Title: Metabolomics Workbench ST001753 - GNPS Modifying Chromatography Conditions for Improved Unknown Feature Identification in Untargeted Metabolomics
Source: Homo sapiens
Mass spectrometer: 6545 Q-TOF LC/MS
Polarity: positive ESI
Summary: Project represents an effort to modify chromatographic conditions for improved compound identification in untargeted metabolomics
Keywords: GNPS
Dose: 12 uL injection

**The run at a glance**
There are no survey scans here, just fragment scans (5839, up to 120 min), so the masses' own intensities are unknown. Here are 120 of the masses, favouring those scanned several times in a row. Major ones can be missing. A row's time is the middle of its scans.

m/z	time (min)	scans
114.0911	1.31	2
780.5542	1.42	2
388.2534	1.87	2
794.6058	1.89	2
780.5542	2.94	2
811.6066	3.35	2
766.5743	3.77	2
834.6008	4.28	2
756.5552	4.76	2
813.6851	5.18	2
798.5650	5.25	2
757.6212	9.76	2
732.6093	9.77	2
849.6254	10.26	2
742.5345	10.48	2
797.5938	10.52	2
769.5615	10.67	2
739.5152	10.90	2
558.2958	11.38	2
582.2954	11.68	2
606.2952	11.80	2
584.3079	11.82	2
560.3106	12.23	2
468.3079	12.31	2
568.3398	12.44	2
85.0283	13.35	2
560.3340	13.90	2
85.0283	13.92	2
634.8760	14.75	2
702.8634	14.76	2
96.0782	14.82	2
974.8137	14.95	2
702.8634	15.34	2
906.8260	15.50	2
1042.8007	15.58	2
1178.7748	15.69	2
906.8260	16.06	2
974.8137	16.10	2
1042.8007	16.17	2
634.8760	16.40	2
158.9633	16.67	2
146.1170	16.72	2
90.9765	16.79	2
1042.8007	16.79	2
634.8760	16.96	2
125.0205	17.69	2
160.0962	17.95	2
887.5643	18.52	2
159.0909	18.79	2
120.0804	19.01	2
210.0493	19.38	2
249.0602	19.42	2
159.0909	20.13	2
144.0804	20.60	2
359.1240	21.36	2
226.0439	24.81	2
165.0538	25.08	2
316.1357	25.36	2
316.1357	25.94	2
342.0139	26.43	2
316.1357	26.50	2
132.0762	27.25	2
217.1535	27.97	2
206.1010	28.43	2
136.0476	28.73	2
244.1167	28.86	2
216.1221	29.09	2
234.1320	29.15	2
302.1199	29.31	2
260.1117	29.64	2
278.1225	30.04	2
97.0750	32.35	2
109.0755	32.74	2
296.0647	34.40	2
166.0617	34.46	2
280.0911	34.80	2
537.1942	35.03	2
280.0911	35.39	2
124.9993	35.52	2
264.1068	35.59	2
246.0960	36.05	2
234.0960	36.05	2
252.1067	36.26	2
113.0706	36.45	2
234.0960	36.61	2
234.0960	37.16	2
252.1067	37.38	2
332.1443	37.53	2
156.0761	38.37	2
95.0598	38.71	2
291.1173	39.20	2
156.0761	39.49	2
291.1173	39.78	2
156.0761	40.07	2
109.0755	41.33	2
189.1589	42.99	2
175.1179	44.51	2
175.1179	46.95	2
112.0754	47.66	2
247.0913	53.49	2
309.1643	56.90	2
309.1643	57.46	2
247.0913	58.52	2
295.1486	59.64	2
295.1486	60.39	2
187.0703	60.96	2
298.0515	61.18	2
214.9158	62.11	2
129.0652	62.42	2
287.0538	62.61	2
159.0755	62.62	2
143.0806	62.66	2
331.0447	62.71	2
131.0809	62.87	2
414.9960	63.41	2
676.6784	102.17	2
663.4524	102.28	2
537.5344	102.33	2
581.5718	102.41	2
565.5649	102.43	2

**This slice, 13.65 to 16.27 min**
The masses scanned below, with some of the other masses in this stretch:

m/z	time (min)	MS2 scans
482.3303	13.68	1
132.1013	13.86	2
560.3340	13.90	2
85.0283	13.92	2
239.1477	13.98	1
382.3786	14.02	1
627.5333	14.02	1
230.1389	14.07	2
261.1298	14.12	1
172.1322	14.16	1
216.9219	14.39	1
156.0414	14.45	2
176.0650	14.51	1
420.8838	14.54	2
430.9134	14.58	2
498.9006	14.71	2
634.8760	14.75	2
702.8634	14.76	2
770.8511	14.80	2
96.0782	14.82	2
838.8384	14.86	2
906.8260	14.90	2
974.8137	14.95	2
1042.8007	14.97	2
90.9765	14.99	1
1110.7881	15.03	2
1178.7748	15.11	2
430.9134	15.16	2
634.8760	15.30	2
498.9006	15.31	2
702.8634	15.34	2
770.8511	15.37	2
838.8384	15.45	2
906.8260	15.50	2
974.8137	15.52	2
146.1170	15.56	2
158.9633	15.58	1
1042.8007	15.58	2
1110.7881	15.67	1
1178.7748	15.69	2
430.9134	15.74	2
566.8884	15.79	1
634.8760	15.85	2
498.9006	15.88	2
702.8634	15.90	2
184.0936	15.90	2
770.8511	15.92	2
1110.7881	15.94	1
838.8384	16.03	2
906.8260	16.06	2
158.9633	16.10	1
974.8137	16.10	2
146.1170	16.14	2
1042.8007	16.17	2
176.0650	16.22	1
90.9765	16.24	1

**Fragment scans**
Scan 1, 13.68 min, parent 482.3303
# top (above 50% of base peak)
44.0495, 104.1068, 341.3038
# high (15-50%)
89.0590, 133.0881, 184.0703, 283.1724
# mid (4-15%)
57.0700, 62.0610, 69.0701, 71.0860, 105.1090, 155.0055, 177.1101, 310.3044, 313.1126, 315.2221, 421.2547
Low-mass fragments fit 104.1068 C5H14NO+, 89.0590 C4H9O2+, 71.0860 C5H11+, 69.0701 C5H9+, 62.0610 C2H8NO+, 57.0700 C4H9+, 44.0495 C2H6N+. Commonly read as 104.1068 (choline), 89.0590 (polyethylene glycol unit), though other structures fit.

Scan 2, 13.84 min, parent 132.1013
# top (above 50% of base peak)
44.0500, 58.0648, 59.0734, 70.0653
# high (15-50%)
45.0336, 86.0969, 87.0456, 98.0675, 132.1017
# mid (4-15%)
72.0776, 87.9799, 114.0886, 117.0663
C6H14NO2+; most likely C6H13NO2 as [M+H]+. No structure assigned. Estimated probability 0.80.
Assigned peaks: 44.0500 C2H6N+ (loss of C4H8O2); 45.0336 C2H5O+ (loss of C4H9NO); 58.0648 C3H8N+ (loss of C3H6O2); 70.0653 C4H8N+ (loss of C2H6O2); 86.0969 C5H12N+ (loss of CH2O2); 132.1017 C6H14NO2+ precursor

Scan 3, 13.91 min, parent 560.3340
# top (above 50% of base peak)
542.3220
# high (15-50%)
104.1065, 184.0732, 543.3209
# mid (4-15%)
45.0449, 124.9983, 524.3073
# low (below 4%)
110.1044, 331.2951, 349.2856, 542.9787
Likely the lipid LPC 20:4;O (C28H50NO8P, [M+H]+). Estimated probability 0.80.
Assigned peaks: 104.1065 C5H14NO+; 184.0732 C5H15NO4P+; 542.3220 C28H49NO7P+ (loss of H2O)

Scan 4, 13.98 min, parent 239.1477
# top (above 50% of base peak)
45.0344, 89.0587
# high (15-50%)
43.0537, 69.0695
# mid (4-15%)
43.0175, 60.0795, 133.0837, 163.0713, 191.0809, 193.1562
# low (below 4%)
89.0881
[M+H]+ of C10H22O6, probably pentaethylene glycol, OCCOCCOCCOCCOCCO. Estimated probability 0.74. Likely class: Organooxygen compounds.
Structure candidates for C10H22O6 [M+H]+, most likely first: 0.74 pentaethylene glycol, OCCOCCOCCOCCOCCO; 0.26 other
Assigned peaks: 43.0175 C2H3O+; 43.0537 C3H7+; 45.0344 C2H5O+; 69.0695 C5H9+; 89.0587 C4H9O2+

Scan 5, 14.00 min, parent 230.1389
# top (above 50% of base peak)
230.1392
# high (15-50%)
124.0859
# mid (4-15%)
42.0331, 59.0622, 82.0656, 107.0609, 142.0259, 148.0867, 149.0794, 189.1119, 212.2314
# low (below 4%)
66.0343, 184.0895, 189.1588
Best ion formula, uncertain: C12H16N5+. Estimated probability 0.78.
Assigned peaks: 42.0331 C2H4N+; 66.0343 C4H4N+; 82.0656 C5H8N+; 107.0609 C6H7N2+; 124.0859 C6H10N3+; 148.0867 C8H10N3+ (loss of C4H6N2); 189.1119 C10H13N4+ (loss of C2H3N); 230.1392 C12H16N5+ precursor

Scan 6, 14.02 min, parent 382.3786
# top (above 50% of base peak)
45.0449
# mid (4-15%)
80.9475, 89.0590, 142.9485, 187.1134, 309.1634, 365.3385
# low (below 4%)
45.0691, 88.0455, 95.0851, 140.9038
Low-mass fragments fit 89.0590 C4H9O2+. Ranked ion formulas (unconfirmed): C23H48N3O+, score 0.40.

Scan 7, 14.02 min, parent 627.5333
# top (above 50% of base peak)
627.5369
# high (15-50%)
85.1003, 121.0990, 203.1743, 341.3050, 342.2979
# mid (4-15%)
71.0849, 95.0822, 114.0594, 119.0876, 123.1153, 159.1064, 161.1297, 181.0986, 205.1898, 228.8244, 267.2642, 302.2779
Best ion formula, uncertain: C41H71O4+. This spectrum alone may not be enough to confirm it.

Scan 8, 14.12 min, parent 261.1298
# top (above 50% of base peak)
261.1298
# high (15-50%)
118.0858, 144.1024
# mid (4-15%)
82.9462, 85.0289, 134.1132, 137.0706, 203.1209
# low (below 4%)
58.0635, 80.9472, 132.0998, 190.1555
Best ion formula, uncertain: C10H22NaO6+. Another ion of the same compound would help confirm this.

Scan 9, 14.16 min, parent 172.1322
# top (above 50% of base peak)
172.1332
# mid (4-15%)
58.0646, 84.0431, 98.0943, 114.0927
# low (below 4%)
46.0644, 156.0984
C9H18NO2+; most likely C9H17NO2 as [M+H]+. No structure assigned. Estimated probability 0.88.
Structure candidates, most likely first: 0.14 ethyl (3S)-1-methylpiperidine-3-carboxylate, CCOC(=O)C1CCCN(C)C1 as [M+H]+; 0.08 ethyl 1,1-dimethylpyrrolidin-1-ium-2-carboxylate, CCOC(=O)C1CCC[N+]1(C)C as [M]+; 0.78 other
Assigned peaks: 46.0644 C2H8N+; 58.0646 C3H8N+; 84.0431 C4H6NO+ (loss of C5H12O); 172.1332 C9H18NO2+ precursor

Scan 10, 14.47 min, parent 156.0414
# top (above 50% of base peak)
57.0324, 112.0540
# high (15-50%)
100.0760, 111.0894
Best ion formula, uncertain: C3H11NO4P+.

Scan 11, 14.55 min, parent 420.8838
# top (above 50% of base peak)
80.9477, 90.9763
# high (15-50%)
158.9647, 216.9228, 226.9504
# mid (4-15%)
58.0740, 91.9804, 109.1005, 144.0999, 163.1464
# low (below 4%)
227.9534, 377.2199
Likely inorganic or metal-containing ion. Estimated probability 0.80.

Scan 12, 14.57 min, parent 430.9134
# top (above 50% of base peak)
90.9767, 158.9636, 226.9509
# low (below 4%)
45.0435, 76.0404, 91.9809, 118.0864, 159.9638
Likely salt cluster ion. Estimated probability 0.84.

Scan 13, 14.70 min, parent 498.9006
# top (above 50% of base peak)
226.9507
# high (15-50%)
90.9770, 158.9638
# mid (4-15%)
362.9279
Likely salt cluster ion. Estimated probability 0.80.

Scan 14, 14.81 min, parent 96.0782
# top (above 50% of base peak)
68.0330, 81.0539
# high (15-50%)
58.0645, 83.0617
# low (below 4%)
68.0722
Best ion formula, uncertain: C4H11NNa+. Estimated probability 0.54.
Structure candidates for C4H11N [M+Na]+, most likely first: 0.37 Diethylamine, CCNCC; 0.63 other
Assigned peaks: 58.0645 C3H8N+ (loss of CH3Na)

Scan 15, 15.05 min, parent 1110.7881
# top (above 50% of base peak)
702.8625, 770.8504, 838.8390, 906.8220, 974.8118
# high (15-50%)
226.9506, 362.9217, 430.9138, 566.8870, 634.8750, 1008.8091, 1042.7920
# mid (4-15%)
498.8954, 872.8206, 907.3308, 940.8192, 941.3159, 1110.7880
Likely salt cluster ion. Estimated probability 0.61.

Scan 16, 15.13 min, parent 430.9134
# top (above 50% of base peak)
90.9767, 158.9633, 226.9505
Likely salt cluster ion. Estimated probability 0.84.

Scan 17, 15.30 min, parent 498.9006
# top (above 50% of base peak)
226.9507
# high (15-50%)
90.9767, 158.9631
Likely salt cluster ion. Estimated probability 0.96.

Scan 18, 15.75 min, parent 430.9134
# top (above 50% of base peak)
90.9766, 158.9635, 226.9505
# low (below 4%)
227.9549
Likely salt cluster ion. Estimated probability 0.80.

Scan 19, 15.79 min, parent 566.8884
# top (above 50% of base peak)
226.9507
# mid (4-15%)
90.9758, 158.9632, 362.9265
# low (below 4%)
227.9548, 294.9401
Likely salt cluster ion. Estimated probability 0.80.

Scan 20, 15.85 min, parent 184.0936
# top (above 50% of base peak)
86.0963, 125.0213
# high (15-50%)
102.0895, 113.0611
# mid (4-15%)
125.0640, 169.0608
C7H15NNaO3+; most likely C7H15NO3 as [M+Na]+. No structure assigned. Estimated probability 0.76. Likely class: Organonitrogen compounds. Another ion of the same compound would help confirm this.
Assigned peaks: 86.0963 C5H12N+ (loss of C2H3NaO3); 125.0213 C4H6NaO3+ (loss of C3H9N)

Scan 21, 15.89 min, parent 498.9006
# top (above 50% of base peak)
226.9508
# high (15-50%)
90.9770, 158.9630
Likely salt cluster ion. Estimated probability 0.96.

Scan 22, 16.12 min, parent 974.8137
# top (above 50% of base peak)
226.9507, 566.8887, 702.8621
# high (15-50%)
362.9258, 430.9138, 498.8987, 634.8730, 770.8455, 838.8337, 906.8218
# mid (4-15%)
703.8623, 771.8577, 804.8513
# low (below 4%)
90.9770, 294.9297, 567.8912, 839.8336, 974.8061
Likely salt cluster ion. Estimated probability 0.73.

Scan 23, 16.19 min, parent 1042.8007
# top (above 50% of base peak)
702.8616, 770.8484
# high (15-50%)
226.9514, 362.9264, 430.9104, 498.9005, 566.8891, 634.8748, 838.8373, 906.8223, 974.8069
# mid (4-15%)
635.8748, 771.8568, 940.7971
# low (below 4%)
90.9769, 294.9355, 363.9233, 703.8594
Likely salt cluster ion. Estimated probability 0.73.

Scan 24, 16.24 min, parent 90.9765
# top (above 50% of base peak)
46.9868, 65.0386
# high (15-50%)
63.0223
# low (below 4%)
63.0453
Likely salt cluster ion. This scan alone may not settle the call. Estimated probability 0.70.

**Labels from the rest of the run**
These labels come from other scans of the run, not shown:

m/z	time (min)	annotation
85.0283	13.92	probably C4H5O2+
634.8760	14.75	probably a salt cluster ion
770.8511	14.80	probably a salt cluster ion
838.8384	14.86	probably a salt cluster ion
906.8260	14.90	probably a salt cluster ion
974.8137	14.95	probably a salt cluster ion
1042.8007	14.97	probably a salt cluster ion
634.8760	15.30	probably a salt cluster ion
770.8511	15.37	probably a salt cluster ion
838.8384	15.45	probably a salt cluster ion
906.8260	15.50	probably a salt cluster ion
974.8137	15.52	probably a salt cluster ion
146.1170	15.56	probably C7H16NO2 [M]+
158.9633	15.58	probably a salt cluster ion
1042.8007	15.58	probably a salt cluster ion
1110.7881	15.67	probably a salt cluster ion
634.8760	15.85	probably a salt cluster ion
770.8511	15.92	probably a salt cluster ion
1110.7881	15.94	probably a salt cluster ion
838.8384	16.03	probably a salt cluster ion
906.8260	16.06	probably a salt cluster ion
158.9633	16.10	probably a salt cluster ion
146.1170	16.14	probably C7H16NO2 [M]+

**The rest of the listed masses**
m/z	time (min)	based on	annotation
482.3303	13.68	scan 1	no label
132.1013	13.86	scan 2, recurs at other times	probably C6H13NO2 [M+H]+ (perhaps background, or a peak's tail)
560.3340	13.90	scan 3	likely LPC 20:4;O, C28H50NO8P [M+H]+
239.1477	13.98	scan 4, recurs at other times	likely pentaethylene glycol, C10H22O6 [M+H]+, usually a lab contaminant (perhaps background, or a peak's tail)
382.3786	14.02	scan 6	no label
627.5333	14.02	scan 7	tentatively C41H71O4+
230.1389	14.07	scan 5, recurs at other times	tentatively C12H16N5+ (perhaps background, or a peak's tail)
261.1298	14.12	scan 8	tentatively C10H22NaO6+
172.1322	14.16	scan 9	probably C9H17NO2 [M+H]+
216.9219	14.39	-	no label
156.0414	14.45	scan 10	tentatively C3H11NO4P+
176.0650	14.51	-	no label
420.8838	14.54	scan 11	probably an inorganic or metal-containing ion
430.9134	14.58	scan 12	probably a salt cluster ion
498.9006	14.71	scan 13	probably a salt cluster ion
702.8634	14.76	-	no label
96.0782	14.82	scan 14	tentatively C4H11NNa+
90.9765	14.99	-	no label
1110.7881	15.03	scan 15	probably a salt cluster ion
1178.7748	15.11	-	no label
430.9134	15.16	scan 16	probably a salt cluster ion
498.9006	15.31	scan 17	probably a salt cluster ion
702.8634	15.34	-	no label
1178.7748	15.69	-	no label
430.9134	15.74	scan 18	probably a salt cluster ion
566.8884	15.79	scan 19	probably a salt cluster ion
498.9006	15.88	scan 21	probably a salt cluster ion
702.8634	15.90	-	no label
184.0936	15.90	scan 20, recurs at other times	probably C7H15NO3 [M+Na]+ (perhaps background, or a peak's tail)
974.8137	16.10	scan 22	probably a salt cluster ion
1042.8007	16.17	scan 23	probably a salt cluster ion
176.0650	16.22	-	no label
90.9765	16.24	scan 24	probably a salt cluster ion